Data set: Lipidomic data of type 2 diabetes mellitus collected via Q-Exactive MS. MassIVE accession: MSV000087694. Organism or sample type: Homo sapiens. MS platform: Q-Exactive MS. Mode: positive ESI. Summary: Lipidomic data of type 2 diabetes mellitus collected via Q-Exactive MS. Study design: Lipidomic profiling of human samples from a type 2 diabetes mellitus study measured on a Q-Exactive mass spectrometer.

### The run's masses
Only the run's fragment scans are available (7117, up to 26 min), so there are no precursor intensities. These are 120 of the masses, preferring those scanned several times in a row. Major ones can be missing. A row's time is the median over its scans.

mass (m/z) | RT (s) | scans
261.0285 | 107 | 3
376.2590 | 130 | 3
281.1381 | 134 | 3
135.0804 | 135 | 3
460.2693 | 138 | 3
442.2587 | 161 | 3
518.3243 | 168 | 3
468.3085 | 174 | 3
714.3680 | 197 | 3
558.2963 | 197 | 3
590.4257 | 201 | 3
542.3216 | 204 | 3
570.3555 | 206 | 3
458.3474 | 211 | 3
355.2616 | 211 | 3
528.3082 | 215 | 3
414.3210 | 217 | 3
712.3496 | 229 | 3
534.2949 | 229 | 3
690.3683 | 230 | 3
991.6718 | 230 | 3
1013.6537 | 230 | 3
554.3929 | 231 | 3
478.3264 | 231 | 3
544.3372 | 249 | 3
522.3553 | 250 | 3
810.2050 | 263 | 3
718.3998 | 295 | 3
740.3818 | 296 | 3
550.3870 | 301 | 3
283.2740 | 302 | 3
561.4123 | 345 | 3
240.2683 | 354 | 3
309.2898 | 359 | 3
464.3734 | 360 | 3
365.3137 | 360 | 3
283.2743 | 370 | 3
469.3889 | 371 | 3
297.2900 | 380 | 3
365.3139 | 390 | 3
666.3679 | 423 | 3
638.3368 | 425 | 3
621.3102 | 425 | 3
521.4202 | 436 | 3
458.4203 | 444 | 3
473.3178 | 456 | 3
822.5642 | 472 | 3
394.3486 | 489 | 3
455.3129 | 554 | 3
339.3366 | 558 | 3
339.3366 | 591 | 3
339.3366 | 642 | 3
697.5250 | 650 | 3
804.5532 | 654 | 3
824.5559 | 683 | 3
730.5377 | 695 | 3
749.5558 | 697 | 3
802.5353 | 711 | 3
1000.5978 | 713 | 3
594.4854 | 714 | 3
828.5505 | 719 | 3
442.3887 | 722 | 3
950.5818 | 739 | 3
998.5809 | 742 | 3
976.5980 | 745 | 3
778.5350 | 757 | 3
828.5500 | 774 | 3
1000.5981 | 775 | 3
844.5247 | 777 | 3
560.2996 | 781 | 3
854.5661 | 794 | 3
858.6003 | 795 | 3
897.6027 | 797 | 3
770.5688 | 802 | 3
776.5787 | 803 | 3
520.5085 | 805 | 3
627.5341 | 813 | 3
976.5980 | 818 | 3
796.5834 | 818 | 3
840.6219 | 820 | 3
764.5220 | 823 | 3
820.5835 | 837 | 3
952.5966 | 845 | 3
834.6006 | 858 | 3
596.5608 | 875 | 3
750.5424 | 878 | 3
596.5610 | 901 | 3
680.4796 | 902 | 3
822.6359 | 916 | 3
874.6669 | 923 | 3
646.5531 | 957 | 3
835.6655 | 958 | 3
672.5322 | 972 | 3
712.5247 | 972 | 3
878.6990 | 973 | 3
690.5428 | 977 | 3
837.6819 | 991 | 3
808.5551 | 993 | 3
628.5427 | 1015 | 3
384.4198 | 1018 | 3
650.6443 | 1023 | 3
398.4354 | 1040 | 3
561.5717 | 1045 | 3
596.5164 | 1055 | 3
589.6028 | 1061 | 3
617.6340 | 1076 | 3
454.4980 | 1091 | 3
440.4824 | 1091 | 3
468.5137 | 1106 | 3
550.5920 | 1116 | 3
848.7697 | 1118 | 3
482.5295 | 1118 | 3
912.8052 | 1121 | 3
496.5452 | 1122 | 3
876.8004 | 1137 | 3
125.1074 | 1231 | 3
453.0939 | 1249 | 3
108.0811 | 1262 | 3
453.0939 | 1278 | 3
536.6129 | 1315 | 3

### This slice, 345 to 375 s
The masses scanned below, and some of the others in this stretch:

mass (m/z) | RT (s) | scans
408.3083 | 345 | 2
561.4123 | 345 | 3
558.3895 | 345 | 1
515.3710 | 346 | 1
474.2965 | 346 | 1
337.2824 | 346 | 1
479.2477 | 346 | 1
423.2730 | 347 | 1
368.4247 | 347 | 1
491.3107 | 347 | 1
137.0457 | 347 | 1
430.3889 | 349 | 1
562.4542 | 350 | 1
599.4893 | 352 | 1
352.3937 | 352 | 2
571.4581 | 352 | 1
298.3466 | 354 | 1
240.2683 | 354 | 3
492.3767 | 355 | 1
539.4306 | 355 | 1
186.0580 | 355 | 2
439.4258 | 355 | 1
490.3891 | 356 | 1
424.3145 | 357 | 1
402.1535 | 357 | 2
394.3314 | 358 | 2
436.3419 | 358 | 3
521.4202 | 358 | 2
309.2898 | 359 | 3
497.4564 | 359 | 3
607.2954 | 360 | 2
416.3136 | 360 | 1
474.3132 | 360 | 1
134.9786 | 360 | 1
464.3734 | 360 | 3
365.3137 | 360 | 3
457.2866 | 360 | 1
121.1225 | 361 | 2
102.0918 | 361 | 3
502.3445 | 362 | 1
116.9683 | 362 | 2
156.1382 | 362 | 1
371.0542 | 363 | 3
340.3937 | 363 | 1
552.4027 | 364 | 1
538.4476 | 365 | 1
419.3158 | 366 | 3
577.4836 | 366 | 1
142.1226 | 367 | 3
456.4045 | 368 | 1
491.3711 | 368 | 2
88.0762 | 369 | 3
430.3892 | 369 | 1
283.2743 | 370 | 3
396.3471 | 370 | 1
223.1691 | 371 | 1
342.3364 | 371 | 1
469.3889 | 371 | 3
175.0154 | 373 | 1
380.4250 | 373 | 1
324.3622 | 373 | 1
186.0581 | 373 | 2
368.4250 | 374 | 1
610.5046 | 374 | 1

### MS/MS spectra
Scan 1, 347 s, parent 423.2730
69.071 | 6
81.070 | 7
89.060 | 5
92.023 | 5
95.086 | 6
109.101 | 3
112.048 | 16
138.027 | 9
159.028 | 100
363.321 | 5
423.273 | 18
By mass alone: 95.086 C7H11+, 89.060 C4H9O2+, 81.070 C6H9+, 69.071 C5H9+.

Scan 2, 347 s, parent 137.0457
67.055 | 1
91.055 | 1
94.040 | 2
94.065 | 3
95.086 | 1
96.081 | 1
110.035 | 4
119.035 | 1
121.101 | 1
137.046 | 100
Ion C5H5N4O+, likely [M+H]+ of C5H4N4O; structure open.

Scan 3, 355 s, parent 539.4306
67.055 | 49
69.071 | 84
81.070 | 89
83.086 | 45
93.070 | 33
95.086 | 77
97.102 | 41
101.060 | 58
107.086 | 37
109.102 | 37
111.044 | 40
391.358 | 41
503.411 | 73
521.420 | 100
C32H59O6+ fits the precursor's mass; [M+H]+ of C32H58O6. Structure not assigned.
Assigned peaks: 521.420 C32H57O5+ (loss of H2O) | 503.411 C32H55O4+ (loss of 2 H2O) | 391.358 C26H47O2+ | 111.044 C6H7O2+ | 109.102 C8H13+ | 107.086 C8H11+ | 101.060 C5H9O2+ | 97.102 C7H13+ | 95.086 C7H11+ | 93.070 C7H9+ | 83.086 C6H11+ | 81.070 C6H9+ | 69.071 C5H9+ | 67.055 C5H7+

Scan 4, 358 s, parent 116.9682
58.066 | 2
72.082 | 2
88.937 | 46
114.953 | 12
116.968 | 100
Reads as inorganic or metal-containing ion.

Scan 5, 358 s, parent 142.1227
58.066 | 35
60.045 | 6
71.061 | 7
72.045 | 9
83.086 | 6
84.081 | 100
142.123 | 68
Ion C8H16NO+, likely [M+H]+ of C8H15NO; structure open.
Assigned peaks: 142.123 precursor | 84.081 C5H10N+ (loss of C3H6O) | 83.086 C6H11+ (loss of C2H5NO) | 72.045 C3H6NO+ (loss of C5H10) | 60.045 C2H6NO+ (loss of C6H10) | 58.066 C3H8N+ (loss of C5H8O)

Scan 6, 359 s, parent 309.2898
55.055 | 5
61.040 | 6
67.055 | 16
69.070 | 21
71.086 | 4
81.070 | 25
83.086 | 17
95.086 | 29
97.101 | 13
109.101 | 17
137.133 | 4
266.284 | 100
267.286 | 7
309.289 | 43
[M+H]+ of C19H36N2O; a weak lead is [(9Z,12Z)-octadeca-9,12-dienyl]urea, CCCCCC=CCC=CCCCCCCCCNC(N)=O or something close to it.
Assigned peaks: 309.289 precursor | 266.284 C18H36N+ (loss of HNCO) | 137.133 C10H17+ | 109.101 C8H13+ | 97.101 C7H13+ | 95.086 C7H11+ | 83.086 C6H11+ | 81.070 C6H9+ | 71.086 C5H11+ | 69.070 C5H9+ | 67.055 C5H7+ | 55.055 C4H7+

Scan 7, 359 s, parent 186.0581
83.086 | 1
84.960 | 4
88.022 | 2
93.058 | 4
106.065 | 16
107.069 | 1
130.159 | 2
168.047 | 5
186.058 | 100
Best ion formula, uncertain: C8H12NO2S+.
Assigned peaks: 186.058 precursor | 168.047 C8H10NOS+ (loss of H2O) | 106.065 C7H8N+ (loss of CH4O2S) | 93.058 C6H7N+• | 88.022 C3H6NS+ (loss of C5H6O2)

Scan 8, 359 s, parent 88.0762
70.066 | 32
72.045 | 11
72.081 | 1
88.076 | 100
Ion C4H10NO+, likely [M+H]+ of C4H9NO; structure open.
Assigned peaks: 88.076 precursor | 72.045 C3H6NO+ (loss of CH4) | 70.066 C4H8N+ (loss of H2O)

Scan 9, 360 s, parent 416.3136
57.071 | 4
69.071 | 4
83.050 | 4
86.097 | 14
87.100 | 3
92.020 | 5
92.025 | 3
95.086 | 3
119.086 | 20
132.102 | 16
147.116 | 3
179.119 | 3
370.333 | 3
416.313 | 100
The ion is C24H43NNaO3+. Likely class: Carboxylic acids and derivatives. This ion alone may not settle the call.
Assigned peaks: 416.313 precursor | 132.102 C6H14NO2+ | 119.086 C9H11+ | 95.086 C7H11+ | 86.097 C5H12N+ | 83.050 C5H7O+ | 69.071 C5H9+ | 57.071 C4H9+

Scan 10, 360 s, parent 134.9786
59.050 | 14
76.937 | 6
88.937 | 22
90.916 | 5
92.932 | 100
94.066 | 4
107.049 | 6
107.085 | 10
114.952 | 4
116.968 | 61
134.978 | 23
Reads as inorganic or metal-containing ion.

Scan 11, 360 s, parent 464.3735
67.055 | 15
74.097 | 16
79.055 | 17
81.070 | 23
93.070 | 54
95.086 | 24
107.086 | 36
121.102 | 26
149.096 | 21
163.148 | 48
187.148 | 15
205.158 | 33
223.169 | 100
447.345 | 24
Best ion formula, uncertain: C28H50NO4+.
Assigned peaks: 223.169 C14H23O2+ | 205.158 C14H21O+ | 187.148 C14H19+ | 163.148 C12H19+ | 149.096 C10H13O+ | 121.102 C9H13+ | 107.086 C8H11+ | 95.086 C7H11+ | 93.070 C7H9+ | 81.070 C6H9+ | 79.055 C6H7+ | 74.097 C4H12N+ | 67.055 C5H7+

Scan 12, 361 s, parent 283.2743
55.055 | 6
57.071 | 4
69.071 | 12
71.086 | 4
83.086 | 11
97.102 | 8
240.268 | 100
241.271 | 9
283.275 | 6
Ion C17H35N2O+, likely [M+H]+ of C17H34N2O; structure open.

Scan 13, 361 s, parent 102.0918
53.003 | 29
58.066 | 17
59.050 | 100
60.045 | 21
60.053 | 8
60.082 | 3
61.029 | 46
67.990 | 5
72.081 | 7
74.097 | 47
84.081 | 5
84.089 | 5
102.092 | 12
Best ion formula, uncertain: C5H12NO+.
Assigned peaks: 102.092 precursor | 84.081 C5H10N+ (loss of H2O) | 74.097 C4H12N+ (loss of CO) | 72.081 C4H10N+ (loss of CH2O) | 60.045 C2H6NO+ (loss of C3H6) | 59.050 C3H7O+ (loss of C2H5N) | 58.066 C3H8N+ (loss of C2H4O)

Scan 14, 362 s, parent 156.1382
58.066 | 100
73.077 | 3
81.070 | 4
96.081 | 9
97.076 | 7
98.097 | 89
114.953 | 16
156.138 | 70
[M+H]+ of C9H17NO; best candidate, uncertain: Triacetonamine, CC1(C)CC(=O)CC(C)(C)N1.
Assigned peaks: 156.138 precursor | 98.097 C6H12N+ (loss of C3H6O) | 96.081 C6H10N+ (loss of C3H8O) | 81.070 C6H9+ (loss of C3H9NO) | 58.066 C3H8N+ (loss of C6H10O)
Chance of each structure for C9H17NO [M+H]+: 66% Triacetonamine, CC1(C)CC(=O)CC(C)(C)N1 | 34% not listed

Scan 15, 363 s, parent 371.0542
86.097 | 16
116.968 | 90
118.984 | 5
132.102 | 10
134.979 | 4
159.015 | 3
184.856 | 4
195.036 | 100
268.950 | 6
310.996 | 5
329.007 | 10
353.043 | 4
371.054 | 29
Reads as metal adduct ion.

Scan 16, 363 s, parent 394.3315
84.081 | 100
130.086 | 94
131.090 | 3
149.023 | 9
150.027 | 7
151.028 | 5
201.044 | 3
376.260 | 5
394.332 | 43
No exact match. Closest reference: FA 18:1 amide of norvaline ([M+H]+ 382.3316), shifted by +12.0000 (+C). That gives C24H43NO3 ([M+H]+). The scaffold is a hypothesis.
Assigned peaks: 394.332 precursor | 130.086 C6H12NO2+ | 84.081 C5H10N+

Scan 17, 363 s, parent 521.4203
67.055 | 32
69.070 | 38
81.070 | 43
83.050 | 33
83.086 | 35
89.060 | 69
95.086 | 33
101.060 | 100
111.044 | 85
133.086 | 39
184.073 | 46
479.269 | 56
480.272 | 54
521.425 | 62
Comes out with scan 3, and the two masses fit one molecule, C32H58O6, as [M+H]+ there and [M+H-H2O]+ here. Going by this scan only: By mass alone: 133.086 C6H13O3+, 111.044 C6H7O2+, 101.060 C5H9O2+, 95.086 C7H11+, 89.060 C4H9O2+, 83.086 C6H11+, 83.050 C5H7O+, 81.070 C6H9+, 69.070 C5H9+.

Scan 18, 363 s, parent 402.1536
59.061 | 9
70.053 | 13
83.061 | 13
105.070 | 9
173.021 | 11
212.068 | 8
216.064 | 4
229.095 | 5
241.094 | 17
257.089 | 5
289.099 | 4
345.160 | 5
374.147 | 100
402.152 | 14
By mass alone: 105.070 C8H9+, 83.061 C4H7N2+.

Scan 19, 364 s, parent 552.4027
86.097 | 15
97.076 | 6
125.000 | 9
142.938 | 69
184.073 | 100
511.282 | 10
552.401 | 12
Probably PC O-20:0, C28H58NO7P, as [M+H]+.
Assigned peaks: 552.401 precursor | 184.073 C5H15NO4P+ | 125.000 C2H6O4P+ | 86.097 C5H12N+

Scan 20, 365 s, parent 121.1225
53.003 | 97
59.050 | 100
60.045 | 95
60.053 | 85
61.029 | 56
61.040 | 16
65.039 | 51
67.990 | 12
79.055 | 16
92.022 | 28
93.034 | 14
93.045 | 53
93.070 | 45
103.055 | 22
Unknown.

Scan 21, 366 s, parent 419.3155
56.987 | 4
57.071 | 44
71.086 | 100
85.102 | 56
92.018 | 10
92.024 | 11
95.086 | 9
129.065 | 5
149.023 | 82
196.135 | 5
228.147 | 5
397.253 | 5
Ion C26H43O4+, likely [M+H]+ of C26H42O4; structure open. Likely class: Benzene and substituted derivatives.
Assigned peaks: 149.023 C8H5O3+ | 95.086 C7H11+ | 85.102 C6H13+ | 71.086 C5H11+ | 57.071 C4H9+

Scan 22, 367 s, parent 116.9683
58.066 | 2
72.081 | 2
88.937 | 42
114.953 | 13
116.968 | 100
Reads as inorganic or metal-containing ion.

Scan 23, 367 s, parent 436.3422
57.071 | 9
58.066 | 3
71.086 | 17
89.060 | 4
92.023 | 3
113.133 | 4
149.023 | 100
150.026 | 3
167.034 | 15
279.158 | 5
Ion C26H46NO4+, likely [M+NH4]+ of C26H42O4; structure open. Likely class: Benzene and substituted derivatives.
Assigned peaks: 167.034 C8H7O4+ | 149.023 C8H5O3+ | 113.133 C8H17+ | 71.086 C5H11+ | 57.071 C4H9+
Chance of each structure for C26H42O4 [M+NH4]+: 11% Dinonyl phthalate, CCCCCCCCCOC(=O)c1ccccc1C(=O)OCCCCCCCCC | 5% Octyl decyl phthalate, CCCCCCCCCCOC(=O)c1ccccc1C(=O)OCCCCCCCC | 4% 1-O-heptyl 2-O-undecyl benzene-1,2-dicarboxylate, CCCCCCCCCCCOC(=O)c1ccccc1C(=O)OCCCCCCC | 3% bis(2-ethylheptyl) benzene-1,2-dicarboxylate, CCCCCC(CC)COC(=O)c1ccccc1C(=O)OCC(CC)CCCCC | 77% not listed

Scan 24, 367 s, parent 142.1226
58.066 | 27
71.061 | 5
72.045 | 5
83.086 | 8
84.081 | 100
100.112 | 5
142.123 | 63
Ion C8H16NO+, likely [M+H]+ of C8H15NO; structure open.
Assigned peaks: 142.123 precursor | 100.112 C6H14N+ (loss of C2H2O) | 84.081 C5H10N+ (loss of C3H6O) | 83.086 C6H11+ (loss of C2H5NO) | 72.045 C3H6NO+ (loss of C5H10) | 58.066 C3H8N+ (loss of C5H8O)

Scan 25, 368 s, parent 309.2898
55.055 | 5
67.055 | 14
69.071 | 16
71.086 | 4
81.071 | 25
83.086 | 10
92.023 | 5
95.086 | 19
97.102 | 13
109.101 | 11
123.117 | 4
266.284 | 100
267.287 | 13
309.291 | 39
[M+H]+ of C19H36N2O; a weak lead is [(9Z,12Z)-octadeca-9,12-dienyl]urea, CCCCCC=CCC=CCCCCCCCCNC(N)=O or something close to it. Likely class: Carboximidic acids and derivatives.
Assigned peaks: 309.291 precursor | 266.284 C18H36N+ (loss of HNCO) | 123.117 C9H15+ | 109.101 C8H13+ | 97.102 C7H13+ | 95.086 C7H11+ | 83.086 C6H11+ | 81.071 C6H9+ | 69.071 C5H9+ | 67.055 C5H7+ | 55.055 C4H7+

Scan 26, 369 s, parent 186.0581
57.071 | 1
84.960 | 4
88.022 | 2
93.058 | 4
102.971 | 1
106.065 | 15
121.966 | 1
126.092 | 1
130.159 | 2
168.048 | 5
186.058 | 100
Best ion formula, uncertain: C8H12NO2S+.
Assigned peaks: 186.058 precursor | 168.048 C8H10NOS+ (loss of H2O) | 126.092 C7H12NO+ (loss of COS) | 106.065 C7H8N+ (loss of CH4O2S) | 93.058 C6H7N+• | 88.022 C3H6NS+ (loss of C5H6O2)

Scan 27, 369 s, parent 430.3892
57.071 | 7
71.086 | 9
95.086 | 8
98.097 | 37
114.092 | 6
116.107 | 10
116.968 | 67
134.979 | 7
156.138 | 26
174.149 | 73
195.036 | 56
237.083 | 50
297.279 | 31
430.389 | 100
Ion C25H52NO4+, likely [M+H]+ of C25H51NO4; structure open.
Assigned peaks: 430.389 precursor | 297.279 C19H37O2+ | 174.149 C9H20NO2+ | 156.138 C9H18NO+ | 116.107 C6H14NO+ | 114.092 C6H12NO+ | 98.097 C6H12N+ | 95.086 C7H11+ | 71.086 C5H11+ | 57.071 C4H9+
Chance of each structure for C25H51NO4 [M+H]+: 17% CCCCCCCCCCCCCCCC(=O)OC(C)CN(CC(C)O)CC(C)O (in silico) | 83% not listed

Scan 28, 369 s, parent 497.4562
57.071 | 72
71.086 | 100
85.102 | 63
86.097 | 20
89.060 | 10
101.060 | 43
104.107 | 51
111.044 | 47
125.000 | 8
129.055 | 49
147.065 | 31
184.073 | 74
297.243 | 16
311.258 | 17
By mass alone: 129.055 C6H9O3+, 111.044 C6H7O2+, 104.107 C5H14NO+, 101.060 C5H9O2+, 89.060 C4H9O2+, 86.097 C5H12N+, 85.102 C6H13+, 71.086 C5H11+.

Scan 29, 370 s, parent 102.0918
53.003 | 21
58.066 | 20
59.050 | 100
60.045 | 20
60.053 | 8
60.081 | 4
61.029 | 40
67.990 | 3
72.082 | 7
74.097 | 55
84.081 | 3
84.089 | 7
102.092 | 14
Best ion formula, uncertain: C5H12NO+.
Assigned peaks: 102.092 precursor | 74.097 C4H12N+ (loss of CO) | 72.082 C4H10N+ (loss of CH2O) | 60.045 C2H6NO+ (loss of C3H6) | 59.050 C3H7O+ (loss of C2H5N) | 58.066 C3H8N+ (loss of C2H4O)

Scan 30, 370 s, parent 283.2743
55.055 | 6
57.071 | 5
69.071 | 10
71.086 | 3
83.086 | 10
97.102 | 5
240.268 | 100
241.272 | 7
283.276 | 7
Ion C17H35N2O+, likely [M+H]+ of C17H34N2O; structure open.
Assigned peaks: 283.276 precursor | 240.268 C16H34N+ (loss of HNCO) | 97.102 C7H13+ | 83.086 C6H11+ | 69.071 C5H9+ | 57.071 C4H9+ | 55.055 C4H7+
Chance of each structure for C17H34N2O [M+H]+: 44% [(Z)-hexadec-7-enyl]urea, CCCCCCCCC=CCCCCCCNC(N)=O | 56% not listed

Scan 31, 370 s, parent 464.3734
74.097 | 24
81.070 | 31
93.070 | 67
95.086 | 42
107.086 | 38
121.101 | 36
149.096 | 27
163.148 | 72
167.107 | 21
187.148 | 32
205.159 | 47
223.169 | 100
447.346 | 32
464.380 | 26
Best ion formula, uncertain: C28H50NO4+.
Assigned peaks: 464.380 precursor | 223.169 C14H23O2+ | 205.159 C14H21O+ | 187.148 C14H19+ | 167.107 C10H15O2+ | 163.148 C12H19+ | 149.096 C10H13O+ | 121.101 C9H13+ | 107.086 C8H11+ | 95.086 C7H11+ | 93.070 C7H9+ | 81.070 C6H9+ | 74.097 C4H12N+

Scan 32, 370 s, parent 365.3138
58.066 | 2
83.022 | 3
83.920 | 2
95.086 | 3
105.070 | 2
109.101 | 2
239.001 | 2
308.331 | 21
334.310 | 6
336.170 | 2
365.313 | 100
By mass alone: 109.101 C8H13+, 95.086 C7H11+, 58.066 C3H8N+.

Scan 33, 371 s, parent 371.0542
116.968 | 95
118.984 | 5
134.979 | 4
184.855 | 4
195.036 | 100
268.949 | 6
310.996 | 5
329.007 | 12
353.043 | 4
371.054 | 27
Reads as metal adduct ion.

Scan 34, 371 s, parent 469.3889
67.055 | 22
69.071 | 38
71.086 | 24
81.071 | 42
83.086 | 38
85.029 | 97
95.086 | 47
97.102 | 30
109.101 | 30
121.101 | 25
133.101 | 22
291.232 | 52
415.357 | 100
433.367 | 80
Best ion formula, uncertain: C28H53O5+. This scan alone may not settle the call.
Assigned peaks: 433.367 C28H49O3+ (loss of 2 H2O) | 415.357 C28H47O2+ (loss of 3 H2O) | 133.101 C10H13+ | 121.101 C9H13+ | 109.101 C8H13+ | 97.102 C7H13+ | 95.086 C7H11+ | 85.029 C4H5O2+ | 83.086 C6H11+ | 81.071 C6H9+ | 71.086 C5H11+ | 69.071 C5H9+ | 67.055 C5H7+

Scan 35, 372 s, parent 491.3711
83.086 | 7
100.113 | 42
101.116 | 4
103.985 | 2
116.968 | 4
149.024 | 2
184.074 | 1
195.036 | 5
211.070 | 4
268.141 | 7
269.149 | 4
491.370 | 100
Best ion formula, uncertain: C28H52NaO5+. This ion alone may not settle the call.

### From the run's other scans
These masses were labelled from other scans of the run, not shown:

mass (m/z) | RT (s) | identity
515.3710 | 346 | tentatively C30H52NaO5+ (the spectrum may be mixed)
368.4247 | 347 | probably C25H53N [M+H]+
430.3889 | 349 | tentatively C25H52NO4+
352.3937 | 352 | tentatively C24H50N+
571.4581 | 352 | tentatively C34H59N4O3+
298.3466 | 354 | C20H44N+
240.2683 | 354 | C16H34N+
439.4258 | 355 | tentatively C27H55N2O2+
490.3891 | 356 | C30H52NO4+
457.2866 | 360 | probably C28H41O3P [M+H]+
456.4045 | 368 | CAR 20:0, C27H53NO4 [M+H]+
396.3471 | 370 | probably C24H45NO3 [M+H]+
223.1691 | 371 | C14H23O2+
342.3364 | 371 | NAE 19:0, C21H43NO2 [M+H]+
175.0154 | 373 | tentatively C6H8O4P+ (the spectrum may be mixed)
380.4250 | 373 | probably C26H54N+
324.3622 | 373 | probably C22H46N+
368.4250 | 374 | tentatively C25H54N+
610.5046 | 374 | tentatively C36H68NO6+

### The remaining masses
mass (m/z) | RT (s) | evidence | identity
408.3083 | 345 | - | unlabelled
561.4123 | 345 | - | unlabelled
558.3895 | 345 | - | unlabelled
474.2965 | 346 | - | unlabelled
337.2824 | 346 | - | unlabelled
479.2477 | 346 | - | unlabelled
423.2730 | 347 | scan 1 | unlabelled
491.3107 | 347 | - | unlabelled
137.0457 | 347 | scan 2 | probably C5H4N4O [M+H]+
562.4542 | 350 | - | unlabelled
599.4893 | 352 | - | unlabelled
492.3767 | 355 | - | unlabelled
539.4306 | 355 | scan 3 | probably C32H58O6 [M+H]+
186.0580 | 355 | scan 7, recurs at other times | tentatively C8H12NO2S+ (perhaps background, or a peak's tail)
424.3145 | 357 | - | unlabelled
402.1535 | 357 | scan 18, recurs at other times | unlabelled (perhaps background, or a peak's tail)
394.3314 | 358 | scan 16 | probably C24H43NO3 [M+H]+
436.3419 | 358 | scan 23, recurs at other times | probably C26H42O4 [M+NH4]+ (perhaps background, or a peak's tail)
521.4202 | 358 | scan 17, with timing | probably [M+H-H2O]+ of the molecule that gives 539.4306 (C32H58O6)
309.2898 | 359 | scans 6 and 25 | tentatively [(9Z,12Z)-octadeca-9,12-dienyl]urea or an isomer, C19H36N2O [M+H]+
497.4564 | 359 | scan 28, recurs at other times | unlabelled (perhaps background, or a peak's tail)
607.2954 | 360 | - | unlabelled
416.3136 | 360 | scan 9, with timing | probably [M+Na]+ of the molecule that gives 394.3314 (C24H43NO3)
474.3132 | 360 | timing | probably [M+NH4]+ of the molecule that gives 457.2866 (C28H41O3P)
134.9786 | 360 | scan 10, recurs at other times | probably an inorganic or metal-containing ion (perhaps background, or a peak's tail)
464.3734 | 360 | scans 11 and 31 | tentatively C28H50NO4+
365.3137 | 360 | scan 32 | unlabelled
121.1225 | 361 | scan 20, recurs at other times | unlabelled (perhaps background, or a peak's tail)
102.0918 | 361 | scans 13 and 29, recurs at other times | tentatively C5H12NO+ (perhaps background, or a peak's tail)
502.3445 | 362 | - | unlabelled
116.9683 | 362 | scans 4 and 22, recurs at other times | probably an inorganic or metal-containing ion (perhaps background, or a peak's tail)
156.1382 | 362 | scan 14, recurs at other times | tentatively Triacetonamine, C9H17NO [M+H]+, usually a lab contaminant (perhaps background, or a peak's tail)
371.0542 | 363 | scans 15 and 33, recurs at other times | probably a metal adduct ion (perhaps background, or a peak's tail)
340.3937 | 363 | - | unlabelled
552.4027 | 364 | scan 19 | likely PC O-20:0, C28H58NO7P [M+H]+
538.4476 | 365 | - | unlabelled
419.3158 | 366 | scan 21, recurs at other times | probably C26H42O4 [M+H]+ (perhaps background, or a peak's tail)
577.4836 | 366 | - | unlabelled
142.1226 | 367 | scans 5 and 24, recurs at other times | probably C8H15NO [M+H]+ (perhaps background, or a peak's tail)
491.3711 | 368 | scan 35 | tentatively C28H52NaO5+
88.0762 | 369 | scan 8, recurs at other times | probably C4H9NO [M+H]+ (perhaps background, or a peak's tail)
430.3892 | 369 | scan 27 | probably C25H51NO4 [M+H]+
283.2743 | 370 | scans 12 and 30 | probably C17H34N2O [M+H]+
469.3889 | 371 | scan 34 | tentatively C28H53O5+
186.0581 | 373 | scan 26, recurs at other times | tentatively C8H12NO2S+ (perhaps background, or a peak's tail)

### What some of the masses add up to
- At 355 s, 2 masses probably come from one molecule, C32H58O6: 539.4306 [M+H]+ and 521.4202 [M+H-H2O]+.
- At 358 s, 2 masses probably come from one molecule, C24H43NO3: 394.3314 [M+H]+ and 416.3136 [M+Na]+.
- At 360 s, 2 masses probably come from one molecule, C28H41O3P: 457.2866 [M+H]+ and 474.3132 [M+NH4]+.